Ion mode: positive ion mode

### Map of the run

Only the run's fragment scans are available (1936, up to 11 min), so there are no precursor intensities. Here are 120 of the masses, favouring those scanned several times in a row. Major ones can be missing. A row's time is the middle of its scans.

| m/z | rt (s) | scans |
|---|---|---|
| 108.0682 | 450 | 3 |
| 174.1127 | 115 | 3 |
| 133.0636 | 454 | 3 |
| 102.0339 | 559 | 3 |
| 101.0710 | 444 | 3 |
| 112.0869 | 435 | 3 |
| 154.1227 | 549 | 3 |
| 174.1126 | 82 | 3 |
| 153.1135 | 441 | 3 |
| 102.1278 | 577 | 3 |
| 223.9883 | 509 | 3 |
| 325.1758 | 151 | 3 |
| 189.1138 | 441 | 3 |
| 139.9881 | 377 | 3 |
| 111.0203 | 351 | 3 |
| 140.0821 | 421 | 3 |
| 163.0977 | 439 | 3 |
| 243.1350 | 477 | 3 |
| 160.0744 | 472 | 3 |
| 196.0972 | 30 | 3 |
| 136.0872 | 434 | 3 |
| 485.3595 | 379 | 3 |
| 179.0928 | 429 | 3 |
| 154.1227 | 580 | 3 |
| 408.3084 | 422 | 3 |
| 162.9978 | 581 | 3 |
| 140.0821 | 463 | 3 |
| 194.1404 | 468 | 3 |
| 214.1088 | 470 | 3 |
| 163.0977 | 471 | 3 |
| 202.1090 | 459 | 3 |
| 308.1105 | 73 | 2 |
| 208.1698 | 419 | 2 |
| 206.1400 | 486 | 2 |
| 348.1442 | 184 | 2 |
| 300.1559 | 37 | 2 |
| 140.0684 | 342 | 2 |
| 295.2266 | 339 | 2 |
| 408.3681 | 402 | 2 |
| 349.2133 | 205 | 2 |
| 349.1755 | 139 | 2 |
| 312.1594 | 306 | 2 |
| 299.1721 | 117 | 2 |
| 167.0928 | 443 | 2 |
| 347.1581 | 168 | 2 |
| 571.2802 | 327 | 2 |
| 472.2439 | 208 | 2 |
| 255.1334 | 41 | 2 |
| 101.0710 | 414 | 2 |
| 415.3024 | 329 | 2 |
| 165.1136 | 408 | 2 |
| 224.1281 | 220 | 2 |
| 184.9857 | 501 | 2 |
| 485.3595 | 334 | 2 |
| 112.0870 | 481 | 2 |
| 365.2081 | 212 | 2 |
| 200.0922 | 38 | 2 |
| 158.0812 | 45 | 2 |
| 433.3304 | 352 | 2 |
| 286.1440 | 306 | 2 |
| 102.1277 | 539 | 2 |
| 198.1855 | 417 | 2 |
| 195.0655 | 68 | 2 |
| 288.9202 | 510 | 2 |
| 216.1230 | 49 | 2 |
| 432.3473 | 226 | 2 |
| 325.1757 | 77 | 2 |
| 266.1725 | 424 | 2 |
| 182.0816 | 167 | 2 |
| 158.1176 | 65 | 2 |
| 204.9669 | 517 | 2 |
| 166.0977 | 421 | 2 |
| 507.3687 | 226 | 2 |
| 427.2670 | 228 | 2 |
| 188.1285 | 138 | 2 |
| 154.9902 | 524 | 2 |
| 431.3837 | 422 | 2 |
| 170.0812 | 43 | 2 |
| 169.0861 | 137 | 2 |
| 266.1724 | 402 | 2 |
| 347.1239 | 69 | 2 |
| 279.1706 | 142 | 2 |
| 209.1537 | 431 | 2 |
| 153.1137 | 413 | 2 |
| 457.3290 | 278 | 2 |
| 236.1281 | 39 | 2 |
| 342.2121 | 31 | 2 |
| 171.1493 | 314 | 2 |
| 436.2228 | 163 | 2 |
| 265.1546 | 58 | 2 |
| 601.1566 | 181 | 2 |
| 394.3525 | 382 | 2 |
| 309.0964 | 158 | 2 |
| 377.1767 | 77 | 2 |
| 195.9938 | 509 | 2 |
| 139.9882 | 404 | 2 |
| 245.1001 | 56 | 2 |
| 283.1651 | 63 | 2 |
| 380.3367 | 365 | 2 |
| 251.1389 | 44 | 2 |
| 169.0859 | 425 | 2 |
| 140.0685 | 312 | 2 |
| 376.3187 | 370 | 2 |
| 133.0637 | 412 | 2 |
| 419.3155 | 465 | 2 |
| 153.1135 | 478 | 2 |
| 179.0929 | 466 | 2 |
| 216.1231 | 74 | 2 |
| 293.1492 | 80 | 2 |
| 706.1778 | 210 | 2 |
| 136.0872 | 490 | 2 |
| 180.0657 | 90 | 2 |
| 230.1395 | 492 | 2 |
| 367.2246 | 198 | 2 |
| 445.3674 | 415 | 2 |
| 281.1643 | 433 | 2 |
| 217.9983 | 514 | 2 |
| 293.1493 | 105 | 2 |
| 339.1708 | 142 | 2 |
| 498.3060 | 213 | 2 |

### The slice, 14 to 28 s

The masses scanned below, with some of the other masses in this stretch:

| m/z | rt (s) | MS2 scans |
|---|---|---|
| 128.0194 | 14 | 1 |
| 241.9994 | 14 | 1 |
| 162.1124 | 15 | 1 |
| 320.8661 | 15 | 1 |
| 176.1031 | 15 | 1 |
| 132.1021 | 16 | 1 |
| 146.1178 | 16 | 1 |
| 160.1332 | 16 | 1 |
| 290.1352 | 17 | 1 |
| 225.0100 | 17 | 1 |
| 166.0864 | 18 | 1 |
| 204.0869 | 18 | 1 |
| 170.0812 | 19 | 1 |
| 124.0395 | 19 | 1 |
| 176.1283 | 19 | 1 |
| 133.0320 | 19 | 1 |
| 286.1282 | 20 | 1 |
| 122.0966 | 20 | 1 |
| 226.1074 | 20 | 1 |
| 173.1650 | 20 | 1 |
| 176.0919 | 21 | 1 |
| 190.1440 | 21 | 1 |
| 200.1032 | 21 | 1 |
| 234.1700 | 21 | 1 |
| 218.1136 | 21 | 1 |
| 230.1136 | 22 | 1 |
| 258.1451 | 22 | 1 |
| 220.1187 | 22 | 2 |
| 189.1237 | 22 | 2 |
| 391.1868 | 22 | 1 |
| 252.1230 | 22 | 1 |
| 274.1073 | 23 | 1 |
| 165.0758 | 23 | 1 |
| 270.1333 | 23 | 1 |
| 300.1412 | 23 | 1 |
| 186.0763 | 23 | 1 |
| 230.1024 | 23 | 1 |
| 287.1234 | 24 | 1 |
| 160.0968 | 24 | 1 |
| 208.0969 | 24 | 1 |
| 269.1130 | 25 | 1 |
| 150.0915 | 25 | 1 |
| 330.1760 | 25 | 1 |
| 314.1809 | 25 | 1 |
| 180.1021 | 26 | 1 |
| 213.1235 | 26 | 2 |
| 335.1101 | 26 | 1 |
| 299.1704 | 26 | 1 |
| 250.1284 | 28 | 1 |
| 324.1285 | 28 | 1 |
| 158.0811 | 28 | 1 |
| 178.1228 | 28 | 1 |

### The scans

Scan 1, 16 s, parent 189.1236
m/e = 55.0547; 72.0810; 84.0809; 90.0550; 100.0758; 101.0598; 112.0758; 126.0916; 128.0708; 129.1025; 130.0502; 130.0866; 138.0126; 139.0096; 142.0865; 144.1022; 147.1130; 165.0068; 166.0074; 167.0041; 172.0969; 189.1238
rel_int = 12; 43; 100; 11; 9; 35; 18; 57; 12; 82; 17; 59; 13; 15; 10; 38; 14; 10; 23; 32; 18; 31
[M+H]+ of C8H16N2O3, probably N-alpha-acetyllysine, CC(=O)NC(CCCCN)C(=O)O.
Peak assignments: 55.0547 C4H7+; 72.0810 C4H10N+; 84.0809 C5H10N+; 90.0550 C3H8NO2+; 100.0758 C5H10NO+; 101.0598 C5H9O2+; 112.0758 C6H10NO+; 126.0916 C7H12NO+; 128.0708 C6H10NO2+; 129.1025 C6H13N2O+; 130.0502 C5H8NO3+; 130.0866 C6H12NO2+; 142.0865 C7H12NO2+; 144.1022 C7H14NO2+; 147.1130 C6H15N2O2+; 172.0969 C8H14NO3+; 189.1238 C8H17N2O3+ (precursor)
Chance of each structure for C8H16N2O3 [M+H]+: 0.78 N-alpha-acetyllysine, CC(=O)NC(CCCCN)C(=O)O; 0.22 something else

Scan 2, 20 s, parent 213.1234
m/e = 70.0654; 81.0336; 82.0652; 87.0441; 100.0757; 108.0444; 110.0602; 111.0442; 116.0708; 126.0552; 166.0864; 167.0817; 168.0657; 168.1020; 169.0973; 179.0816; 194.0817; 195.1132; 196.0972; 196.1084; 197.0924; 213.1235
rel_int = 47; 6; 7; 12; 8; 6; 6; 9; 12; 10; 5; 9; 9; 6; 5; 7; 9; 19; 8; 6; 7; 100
Likely formula C10H16N2O3 ([M+H]+, ion C10H17N2O3+). Class: Carboxylic acids and derivatives.
Peak assignments: 70.0654 C4H8N+; 81.0336 C5H5O+; 82.0652 C5H8N+; 87.0441 C4H7O2+; 100.0757 C5H10NO+; 108.0444 C6H6NO+; 110.0602 C6H8NO+; 111.0442 C6H7O2+; 116.0708 C5H10NO2+; 126.0552 C6H8NO2+; 166.0864 C9H12NO2+; 167.0817 C8H11N2O2+; 168.0657 C8H10NO3+; 168.1020 C9H14NO2+; 169.0973 C8H13N2O2+; 179.0816 C9H11N2O2+; 195.1132 C10H15N2O2+; 196.0972 C10H14NO3+; 197.0924 C9H13N2O3+; 213.1235 C10H17N2O3+ (precursor)

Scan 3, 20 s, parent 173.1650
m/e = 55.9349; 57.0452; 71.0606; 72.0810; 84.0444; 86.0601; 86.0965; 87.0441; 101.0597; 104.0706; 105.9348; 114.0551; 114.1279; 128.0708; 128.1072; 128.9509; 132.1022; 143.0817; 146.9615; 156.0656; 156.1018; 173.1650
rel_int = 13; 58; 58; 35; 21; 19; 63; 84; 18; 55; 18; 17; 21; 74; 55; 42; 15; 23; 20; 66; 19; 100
The ion is C9H21N2O+. This scan alone may not settle the call.

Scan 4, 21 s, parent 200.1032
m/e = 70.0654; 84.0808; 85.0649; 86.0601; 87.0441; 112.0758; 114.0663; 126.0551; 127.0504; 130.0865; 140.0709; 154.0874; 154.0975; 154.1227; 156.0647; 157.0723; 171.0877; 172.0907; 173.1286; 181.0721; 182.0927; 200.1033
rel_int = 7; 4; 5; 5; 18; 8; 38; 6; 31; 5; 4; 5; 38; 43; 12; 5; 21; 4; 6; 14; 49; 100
Ion formula probably C8H14N3O3+.
Peak assignments: 70.0654 C4H8N+; 84.0808 C5H10N+; 85.0649 C5H9O+; 86.0601 C4H8NO+; 87.0441 C4H7O2+; 112.0758 C6H10NO+; 114.0663 C4H8N3O+; 126.0551 C6H8NO2+; 127.0504 C5H7N2O2+; 130.0865 C6H12NO2+; 140.0709 C7H10NO2+; 154.0975 C7H12N3O+; 156.0647 C7H10NO3+; 182.0927 C8H12N3O2+; 200.1033 C8H14N3O3+ (precursor)

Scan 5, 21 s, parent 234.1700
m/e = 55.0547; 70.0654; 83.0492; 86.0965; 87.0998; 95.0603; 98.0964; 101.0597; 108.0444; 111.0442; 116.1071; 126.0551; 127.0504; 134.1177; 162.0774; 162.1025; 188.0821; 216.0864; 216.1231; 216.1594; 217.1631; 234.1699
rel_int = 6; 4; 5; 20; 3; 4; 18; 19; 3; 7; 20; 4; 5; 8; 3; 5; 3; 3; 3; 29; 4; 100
Likely formula C11H23NO4 ([M+H]+, ion C11H24NO4+).
Peak assignments: 55.0547 C4H7+; 70.0654 C4H8N+; 83.0492 C5H7O+; 86.0965 C5H12N+; 98.0964 C6H12N+; 101.0597 C5H9O2+; 108.0444 C6H6NO+; 111.0442 C6H7O2+; 116.1071 C6H14NO+; 126.0551 C6H8NO2+; 134.1177 C6H16NO2+; 216.1594 C11H22NO3+; 234.1699 C11H24NO4+ (precursor)

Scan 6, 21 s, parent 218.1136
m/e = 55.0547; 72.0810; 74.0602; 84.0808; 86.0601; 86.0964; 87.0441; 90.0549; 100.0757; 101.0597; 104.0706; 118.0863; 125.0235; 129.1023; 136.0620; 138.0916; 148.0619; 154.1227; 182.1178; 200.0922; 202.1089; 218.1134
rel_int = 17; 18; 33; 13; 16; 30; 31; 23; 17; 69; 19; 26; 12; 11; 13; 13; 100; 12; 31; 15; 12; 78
Ion formula probably C8H16N3O4+. This ion alone may not settle the call.
Peak assignments: 55.0547 C4H7+; 72.0810 C4H10N+; 74.0602 C3H8NO+; 84.0808 C5H10N+; 86.0601 C4H8NO+; 86.0964 C5H12N+; 87.0441 C4H7O2+; 90.0549 C3H8NO2+; 100.0757 C5H10NO+; 101.0597 C5H9O2+; 104.0706 C4H10NO2+; 118.0863 C5H12NO2+; 125.0235 C6H5O3+; 129.1023 C6H13N2O+; 218.1134 C8H16N3O4+ (precursor)

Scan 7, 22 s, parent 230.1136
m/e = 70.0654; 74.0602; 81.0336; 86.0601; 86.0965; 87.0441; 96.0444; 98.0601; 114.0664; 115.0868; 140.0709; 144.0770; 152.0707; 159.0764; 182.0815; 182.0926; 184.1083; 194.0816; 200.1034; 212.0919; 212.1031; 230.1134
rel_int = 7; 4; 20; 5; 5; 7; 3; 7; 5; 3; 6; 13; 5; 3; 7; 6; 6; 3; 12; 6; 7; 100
The ion is C9H16N3O4+.
Peak assignments: 70.0654 C4H8N+; 74.0602 C3H8NO+; 81.0336 C5H5O+; 86.0601 C4H8NO+; 86.0965 C5H12N+; 87.0441 C4H7O2+; 96.0444 C5H6NO+; 98.0601 C5H8NO+; 114.0664 C4H8N3O+; 115.0868 C5H11N2O+; 140.0709 C7H10NO2+; 144.0770 C5H10N3O2+; 152.0707 C8H10NO2+; 159.0764 C6H11N2O3+; 182.0926 C8H12N3O2+; 184.1083 C8H14N3O2+; 200.1034 C8H14N3O3+; 212.1031 C9H14N3O3+; 230.1134 C9H16N3O4+ (precursor)

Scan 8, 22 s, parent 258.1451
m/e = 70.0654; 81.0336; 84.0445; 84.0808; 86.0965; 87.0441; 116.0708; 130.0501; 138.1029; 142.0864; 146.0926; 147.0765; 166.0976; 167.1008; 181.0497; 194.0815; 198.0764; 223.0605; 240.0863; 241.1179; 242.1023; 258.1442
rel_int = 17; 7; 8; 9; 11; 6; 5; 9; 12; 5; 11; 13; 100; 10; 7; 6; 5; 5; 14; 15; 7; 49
Likely formula C11H19N3O4 ([M+H]+, ion C11H20N3O4+).
Peak assignments: 70.0654 C4H8N+; 81.0336 C5H5O+; 84.0445 C4H6NO+; 84.0808 C5H10N+; 86.0965 C5H12N+; 87.0441 C4H7O2+; 116.0708 C5H10NO2+; 130.0501 C5H8NO3+; 138.1029 C7H12N3+; 142.0864 C7H12NO2+; 146.0926 C5H12N3O2+; 147.0765 C5H11N2O3+; 166.0976 C8H12N3O+; 194.0815 C10H12NO3+; 198.0764 C9H12NO4+; 241.1179 C11H17N2O4+; 258.1442 C11H20N3O4+ (precursor)

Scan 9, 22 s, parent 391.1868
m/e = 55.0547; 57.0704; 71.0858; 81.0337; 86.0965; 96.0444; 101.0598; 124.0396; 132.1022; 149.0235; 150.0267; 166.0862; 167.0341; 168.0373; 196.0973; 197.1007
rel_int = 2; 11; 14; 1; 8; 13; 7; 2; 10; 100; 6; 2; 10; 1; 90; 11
Ion formula probably C20H27N2O6+.
Peak assignments: 57.0704 C4H9+; 71.0858 C5H11+; 86.0965 C5H12N+; 96.0444 C5H6NO+; 101.0598 C5H9O2+; 132.1022 C6H14NO2+; 149.0235 C8H5O3+; 167.0341 C8H7O4+; 196.0973 C10H14NO3+

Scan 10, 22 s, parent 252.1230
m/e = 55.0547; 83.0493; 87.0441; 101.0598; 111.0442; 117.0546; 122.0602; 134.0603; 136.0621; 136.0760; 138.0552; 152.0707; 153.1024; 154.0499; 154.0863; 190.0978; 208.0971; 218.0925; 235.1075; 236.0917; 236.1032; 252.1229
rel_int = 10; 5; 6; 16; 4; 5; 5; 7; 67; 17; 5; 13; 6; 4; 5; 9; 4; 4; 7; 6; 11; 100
The ion is C13H18NO4+.

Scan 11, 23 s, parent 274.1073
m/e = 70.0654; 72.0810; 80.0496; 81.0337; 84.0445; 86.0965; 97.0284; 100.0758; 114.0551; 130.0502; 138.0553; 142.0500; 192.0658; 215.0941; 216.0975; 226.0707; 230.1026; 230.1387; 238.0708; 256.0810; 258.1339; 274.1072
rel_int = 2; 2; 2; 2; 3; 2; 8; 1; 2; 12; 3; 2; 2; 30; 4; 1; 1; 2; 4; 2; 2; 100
Ion formula probably C15H16NO4+. This scan alone may not settle the call.
Peak assignments: 70.0654 C4H8N+; 72.0810 C4H10N+; 80.0496 C5H6N+; 81.0337 C5H5O+; 84.0445 C4H6NO+; 97.0284 C5H5O2+; 100.0758 C5H10NO+; 114.0551 C5H8NO2+; 130.0502 C5H8NO3+; 138.0553 C7H8NO2+; 142.0500 C6H8NO3+; 192.0658 C10H10NO3+; 215.0941 C13H13NO2+•; 274.1072 C15H16NO4+ (precursor)
Chance of each structure for C15H15NO4 [M+H]+: 0.18 Zelandopam, Oc1ccc(C2CNCc3c2ccc(O)c3O)cc1O; 0.82 something else

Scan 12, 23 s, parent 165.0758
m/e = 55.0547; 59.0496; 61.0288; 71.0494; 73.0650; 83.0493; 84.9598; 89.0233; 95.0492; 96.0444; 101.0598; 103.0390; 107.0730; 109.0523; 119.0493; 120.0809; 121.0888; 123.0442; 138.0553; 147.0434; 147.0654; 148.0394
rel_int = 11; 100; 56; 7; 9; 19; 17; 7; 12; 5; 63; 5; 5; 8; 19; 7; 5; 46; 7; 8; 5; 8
Likely formula C6H12O5 ([M+H]+, ion C6H13O5+).
Peak assignments: 55.0547 C4H7+; 59.0496 C3H7O+; 61.0288 C2H5O2+; 71.0494 C4H7O+; 73.0650 C4H9O+; 83.0493 C5H7O+; 89.0233 C3H5O3+; 101.0598 C5H9O2+; 103.0390 C4H7O3+; 147.0654 C6H11O4+

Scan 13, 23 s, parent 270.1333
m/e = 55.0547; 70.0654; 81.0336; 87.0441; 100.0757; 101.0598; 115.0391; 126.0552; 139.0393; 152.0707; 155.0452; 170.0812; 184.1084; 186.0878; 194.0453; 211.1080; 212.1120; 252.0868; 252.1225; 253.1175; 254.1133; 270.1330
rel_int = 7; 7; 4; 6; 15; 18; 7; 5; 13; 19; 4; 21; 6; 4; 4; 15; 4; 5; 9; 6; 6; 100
The ion is C13H20NO5+. This ion alone may not settle the call.
Peak assignments: 55.0547 C4H7+; 70.0654 C4H8N+; 81.0336 C5H5O+; 87.0441 C4H7O2+; 100.0757 C5H10NO+; 101.0598 C5H9O2+; 115.0391 C5H7O3+; 126.0552 C6H8NO2+; 139.0393 C7H7O3+; 152.0707 C8H10NO2+; 170.0812 C8H12NO3+; 252.1225 C13H18NO4+; 270.1330 C13H20NO5+ (precursor)

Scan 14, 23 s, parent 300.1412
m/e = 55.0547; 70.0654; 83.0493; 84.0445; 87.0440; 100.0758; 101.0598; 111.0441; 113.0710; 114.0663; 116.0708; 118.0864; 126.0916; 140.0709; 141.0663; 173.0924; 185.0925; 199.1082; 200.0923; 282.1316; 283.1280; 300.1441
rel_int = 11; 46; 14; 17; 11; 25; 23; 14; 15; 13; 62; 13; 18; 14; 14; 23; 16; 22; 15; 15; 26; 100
Precursor loses H2O to 282.1316. Small ions: 126.0916 C7H12NO+, 118.0864 C5H12NO2+, 116.0708 C5H10NO2+, 113.0710 C5H9N2O+, 101.0598 C5H9O2+, 100.0758 C5H10NO+, 87.0440 C4H7O2+, 84.0445 C4H6NO+, 83.0493 C5H7O+, 70.0654 C4H8N+, 55.0547 C4H7+. No confident formula. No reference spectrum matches.

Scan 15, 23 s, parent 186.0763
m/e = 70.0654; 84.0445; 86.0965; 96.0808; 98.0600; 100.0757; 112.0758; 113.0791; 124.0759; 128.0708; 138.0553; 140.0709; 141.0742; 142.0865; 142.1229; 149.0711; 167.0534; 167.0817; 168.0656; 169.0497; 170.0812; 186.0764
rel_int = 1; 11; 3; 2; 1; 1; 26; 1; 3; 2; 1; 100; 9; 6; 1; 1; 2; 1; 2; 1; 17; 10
The ion is C8H12NO4+.
Peak assignments: 84.0445 C4H6NO+; 112.0758 C6H10NO+; 140.0709 C7H10NO2+; 142.0865 C7H12NO2+; 186.0764 C8H12NO4+ (precursor)
Chance of each structure for C8H11NO4 [M+H]+: 0.23 1-(2-oxopropanoyl)pyrrolidine-2-carboxylic acid, CC(=O)C(=O)N1CCCC1C(=O)O; 0.77 something else

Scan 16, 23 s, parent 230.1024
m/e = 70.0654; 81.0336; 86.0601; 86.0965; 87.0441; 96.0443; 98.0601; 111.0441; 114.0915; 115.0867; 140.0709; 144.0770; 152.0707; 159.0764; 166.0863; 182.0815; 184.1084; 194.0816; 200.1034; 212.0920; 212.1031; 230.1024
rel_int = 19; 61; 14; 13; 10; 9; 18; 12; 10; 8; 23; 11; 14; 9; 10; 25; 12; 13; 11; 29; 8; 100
The ion is C10H16NO5+.
Peak assignments: 70.0654 C4H8N+; 81.0336 C5H5O+; 86.0601 C4H8NO+; 86.0965 C5H12N+; 87.0441 C4H7O2+; 96.0443 C5H6NO+; 98.0601 C5H8NO+; 111.0441 C6H7O2+; 114.0915 C6H12NO+; 140.0709 C7H10NO2+; 152.0707 C8H10NO2+; 166.0863 C9H12NO2+; 182.0815 C9H12NO3+; 194.0816 C10H12NO3+; 212.0920 C10H14NO4+; 230.1024 C10H16NO5+ (precursor)

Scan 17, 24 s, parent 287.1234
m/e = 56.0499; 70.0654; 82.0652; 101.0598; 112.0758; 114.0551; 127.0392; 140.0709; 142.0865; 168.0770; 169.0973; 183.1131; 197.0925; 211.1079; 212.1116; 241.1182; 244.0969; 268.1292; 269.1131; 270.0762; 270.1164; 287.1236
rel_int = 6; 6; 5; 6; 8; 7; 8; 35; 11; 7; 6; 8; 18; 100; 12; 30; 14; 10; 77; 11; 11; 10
Likely formula C12H18N2O6 ([M+H]+, ion C12H19N2O6+).
Peak assignments: 56.0499 C3H6N+; 70.0654 C4H8N+; 82.0652 C5H8N+; 101.0598 C5H9O2+; 112.0758 C6H10NO+; 114.0551 C5H8NO2+; 127.0392 C6H7O3+; 140.0709 C7H10NO2+; 142.0865 C7H12NO2+; 169.0973 C8H13N2O2+; 183.1131 C9H15N2O2+; 197.0925 C9H13N2O3+; 211.1079 C10H15N2O3+; 241.1182 C11H17N2O4+; 269.1131 C12H17N2O5+; 287.1236 C12H19N2O6+ (precursor)

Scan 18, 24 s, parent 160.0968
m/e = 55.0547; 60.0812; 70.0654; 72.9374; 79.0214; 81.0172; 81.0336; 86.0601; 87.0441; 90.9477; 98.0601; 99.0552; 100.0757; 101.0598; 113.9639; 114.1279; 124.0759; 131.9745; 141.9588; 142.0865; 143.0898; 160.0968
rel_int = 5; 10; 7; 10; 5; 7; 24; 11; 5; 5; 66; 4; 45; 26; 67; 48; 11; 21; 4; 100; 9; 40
Likely formula C7H13NO3 ([M+H]+, ion C7H14NO3+).
Peak assignments: 55.0547 C4H7+; 60.0812 C3H10N+; 70.0654 C4H8N+; 81.0336 C5H5O+; 86.0601 C4H8NO+; 87.0441 C4H7O2+; 98.0601 C5H8NO+; 100.0757 C5H10NO+; 101.0598 C5H9O2+; 124.0759 C7H10NO+; 142.0865 C7H12NO2+; 160.0968 C7H14NO3+ (precursor)
Chance of each structure for C7H13NO3 [M+H]+: 0.12 1-(2,3-dihydroxypropyl)pyrrolidin-2-one, O=C1CCCN1CC(O)CO (in silico); 0.88 something else

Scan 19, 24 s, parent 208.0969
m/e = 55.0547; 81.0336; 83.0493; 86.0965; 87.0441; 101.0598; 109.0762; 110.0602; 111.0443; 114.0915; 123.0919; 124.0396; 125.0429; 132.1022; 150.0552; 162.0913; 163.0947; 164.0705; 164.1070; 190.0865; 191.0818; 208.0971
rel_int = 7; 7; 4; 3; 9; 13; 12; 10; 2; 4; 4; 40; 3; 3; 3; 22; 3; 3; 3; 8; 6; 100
The ion is C11H14NO3+.
Peak assignments: 55.0547 C4H7+; 81.0336 C5H5O+; 83.0493 C5H7O+; 87.0441 C4H7O2+; 101.0598 C5H9O2+; 110.0602 C6H8NO+; 111.0443 C6H7O2+; 124.0396 C6H6NO2+; 150.0552 C8H8NO2+; 162.0913 C10H12NO+; 164.0705 C9H10NO2+; 164.1070 C10H14NO+; 190.0865 C11H12NO2+; 208.0971 C11H14NO3+ (precursor)

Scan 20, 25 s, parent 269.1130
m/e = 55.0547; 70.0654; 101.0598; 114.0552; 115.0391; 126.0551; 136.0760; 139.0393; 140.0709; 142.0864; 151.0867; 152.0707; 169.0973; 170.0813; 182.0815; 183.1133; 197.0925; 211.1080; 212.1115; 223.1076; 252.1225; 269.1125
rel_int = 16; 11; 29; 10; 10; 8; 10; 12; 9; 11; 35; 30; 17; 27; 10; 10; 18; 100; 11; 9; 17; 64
Appears at about the same time as scan 17, and together they fit one molecule, C12H18N2O6, as [M+H]+ there and [M+H-H2O]+ here. The ion is then C12H17N2O5+.
Peak assignments: 55.0547 C4H7+; 70.0654 C4H8N+; 101.0598 C5H9O2+; 114.0552 C5H8NO2+; 115.0391 C5H7O3+; 126.0551 C6H8NO2+; 136.0760 C8H10NO+; 139.0393 C7H7O3+; 140.0709 C7H10NO2+; 142.0864 C7H12NO2+; 151.0867 C8H11N2O+; 152.0707 C8H10NO2+; 169.0973 C8H13N2O2+; 170.0813 C8H12NO3+; 182.0815 C9H12NO3+; 183.1133 C9H15N2O2+; 197.0925 C9H13N2O3+; 211.1080 C10H15N2O3+; 223.1076 C11H15N2O3+; 269.1125 C12H17N2O5+ (precursor)

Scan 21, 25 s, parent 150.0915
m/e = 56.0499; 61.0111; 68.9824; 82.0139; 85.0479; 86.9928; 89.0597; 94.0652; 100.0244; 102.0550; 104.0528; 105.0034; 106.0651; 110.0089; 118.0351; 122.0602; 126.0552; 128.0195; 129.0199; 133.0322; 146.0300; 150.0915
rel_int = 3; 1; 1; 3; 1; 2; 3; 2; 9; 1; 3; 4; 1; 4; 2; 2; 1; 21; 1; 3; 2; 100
Ion formula probably C9H12NO+. This ion alone may not settle the call.

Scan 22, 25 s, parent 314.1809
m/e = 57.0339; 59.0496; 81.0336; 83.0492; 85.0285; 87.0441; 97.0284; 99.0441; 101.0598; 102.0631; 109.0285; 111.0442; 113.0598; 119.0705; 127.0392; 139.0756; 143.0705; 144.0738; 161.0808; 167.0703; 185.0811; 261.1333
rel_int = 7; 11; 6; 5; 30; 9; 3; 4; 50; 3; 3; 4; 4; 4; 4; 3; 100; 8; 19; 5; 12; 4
Likely formula C12H24O8 ([M+NH4]+, ion C12H28NO8+).
Peak assignments: 57.0339 C3H5O+; 59.0496 C3H7O+; 81.0336 C5H5O+; 83.0492 C5H7O+; 85.0285 C4H5O2+; 87.0441 C4H7O2+; 101.0598 C5H9O2+; 111.0442 C6H7O2+; 113.0598 C6H9O2+; 119.0705 C5H11O3+; 143.0705 C7H11O3+; 161.0808 C7H13O4+; 167.0703 C9H11O3+; 185.0811 C9H13O4+

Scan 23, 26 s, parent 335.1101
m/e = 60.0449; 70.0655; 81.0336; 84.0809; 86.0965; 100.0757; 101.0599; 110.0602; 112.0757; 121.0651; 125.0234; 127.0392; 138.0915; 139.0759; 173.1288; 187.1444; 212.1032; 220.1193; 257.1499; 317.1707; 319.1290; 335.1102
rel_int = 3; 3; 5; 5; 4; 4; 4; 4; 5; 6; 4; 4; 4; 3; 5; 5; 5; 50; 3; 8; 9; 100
Elutes with scan 22, and the two masses fit one molecule, C12H24O8, as [M+NH4]+ there and [M+K]+ here. That would make the ion C12H24KO8+.

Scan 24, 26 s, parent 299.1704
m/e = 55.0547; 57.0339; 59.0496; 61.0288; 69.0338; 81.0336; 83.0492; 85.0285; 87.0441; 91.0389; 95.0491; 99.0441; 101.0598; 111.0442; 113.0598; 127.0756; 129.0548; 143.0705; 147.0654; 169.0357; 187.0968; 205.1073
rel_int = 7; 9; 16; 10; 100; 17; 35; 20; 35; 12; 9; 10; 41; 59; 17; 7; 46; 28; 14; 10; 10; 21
Ion formula probably C12H27O8+.
Peak assignments: 55.0547 C4H7+; 57.0339 C3H5O+; 59.0496 C3H7O+; 61.0288 C2H5O2+; 69.0338 C4H5O+; 81.0336 C5H5O+; 83.0492 C5H7O+; 85.0285 C4H5O2+; 87.0441 C4H7O2+; 91.0389 C3H7O3+; 95.0491 C6H7O+; 99.0441 C5H7O2+; 101.0598 C5H9O2+; 111.0442 C6H7O2+; 113.0598 C6H9O2+; 127.0756 C7H11O2+; 129.0548 C6H9O3+; 143.0705 C7H11O3+; 147.0654 C6H11O4+; 187.0968 C9H15O4+; 205.1073 C9H17O5+

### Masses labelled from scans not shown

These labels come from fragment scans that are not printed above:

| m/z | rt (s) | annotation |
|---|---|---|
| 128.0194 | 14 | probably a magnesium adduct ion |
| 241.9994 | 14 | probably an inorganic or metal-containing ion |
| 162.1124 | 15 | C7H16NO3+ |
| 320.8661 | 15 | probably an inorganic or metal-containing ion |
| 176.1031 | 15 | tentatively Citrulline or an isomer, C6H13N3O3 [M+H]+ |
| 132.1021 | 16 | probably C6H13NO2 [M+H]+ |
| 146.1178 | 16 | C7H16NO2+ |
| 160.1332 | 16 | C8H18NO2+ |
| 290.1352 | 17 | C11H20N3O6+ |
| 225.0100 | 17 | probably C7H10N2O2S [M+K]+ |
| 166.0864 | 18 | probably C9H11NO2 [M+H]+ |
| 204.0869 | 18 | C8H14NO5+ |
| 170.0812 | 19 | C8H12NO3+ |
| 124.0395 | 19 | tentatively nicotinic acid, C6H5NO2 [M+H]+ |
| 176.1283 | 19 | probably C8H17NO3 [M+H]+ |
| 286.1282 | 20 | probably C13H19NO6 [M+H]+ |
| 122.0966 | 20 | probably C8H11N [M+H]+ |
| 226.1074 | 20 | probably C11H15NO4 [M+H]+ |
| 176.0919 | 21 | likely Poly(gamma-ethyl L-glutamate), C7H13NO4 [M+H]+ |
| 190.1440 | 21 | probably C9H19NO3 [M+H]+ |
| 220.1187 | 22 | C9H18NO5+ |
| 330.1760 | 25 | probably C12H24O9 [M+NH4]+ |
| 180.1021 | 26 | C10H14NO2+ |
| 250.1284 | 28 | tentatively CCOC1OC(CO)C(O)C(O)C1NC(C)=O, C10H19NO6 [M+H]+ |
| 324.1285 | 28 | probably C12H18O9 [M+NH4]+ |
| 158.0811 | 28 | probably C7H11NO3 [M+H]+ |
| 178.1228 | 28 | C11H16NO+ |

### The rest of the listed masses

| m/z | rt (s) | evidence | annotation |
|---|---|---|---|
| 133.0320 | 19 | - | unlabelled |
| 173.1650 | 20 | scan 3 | probably C9H21N2O+ |
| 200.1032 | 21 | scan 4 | tentatively C8H14N3O3+ |
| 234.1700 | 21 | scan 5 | probably C11H23NO4 [M+H]+ |
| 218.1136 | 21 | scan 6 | tentatively C8H16N3O4+ |
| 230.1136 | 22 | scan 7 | C9H16N3O4+ |
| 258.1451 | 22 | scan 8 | probably C11H19N3O4 [M+H]+ |
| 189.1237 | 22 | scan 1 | likely N-alpha-acetyllysine, C8H16N2O3 [M+H]+ |
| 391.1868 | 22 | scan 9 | tentatively C20H27N2O6+ |
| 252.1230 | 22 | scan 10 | probably C13H18NO4+ |
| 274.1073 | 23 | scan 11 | tentatively C15H16NO4+ |
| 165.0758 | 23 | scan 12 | probably C6H12O5 [M+H]+ |
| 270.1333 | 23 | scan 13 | probably C13H20NO5+ |
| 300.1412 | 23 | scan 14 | unlabelled |
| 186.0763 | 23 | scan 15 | C8H12NO4+ |
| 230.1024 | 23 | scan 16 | C10H16NO5+ |
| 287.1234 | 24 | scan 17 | probably C12H18N2O6 [M+H]+ |
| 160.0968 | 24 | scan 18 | probably C7H13NO3 [M+H]+ |
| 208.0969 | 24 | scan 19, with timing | probably [M+H-H2O]+ of the molecule that gives 226.1074 (C11H15NO4) |
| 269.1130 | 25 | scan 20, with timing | probably [M+H-H2O]+ of the molecule that gives 287.1234 (C12H18N2O6) |
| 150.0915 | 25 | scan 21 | tentatively C9H12NO+ |
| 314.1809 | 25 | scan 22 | probably C12H24O8 [M+NH4]+ |
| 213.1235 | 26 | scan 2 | probably C10H16N2O3 [M+H]+ |
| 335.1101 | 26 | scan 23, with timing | probably [M+K]+ of the molecule that gives 314.1809 (C12H24O8) |
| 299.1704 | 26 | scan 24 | tentatively C12H27O8+ |

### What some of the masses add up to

- At 20 s, 2 masses probably come from one molecule, C11H15NO4: 226.1074 [M+H]+ and 208.0969 [M+H-H2O]+.
- At 24 s, 2 masses probably come from one molecule, C12H18N2O6: 287.1234 [M+H]+ and 269.1130 [M+H-H2O]+.
- At 25 s, 2 masses probably come from one molecule, C12H24O8: 314.1809 [M+NH4]+ and 335.1101 [M+K]+.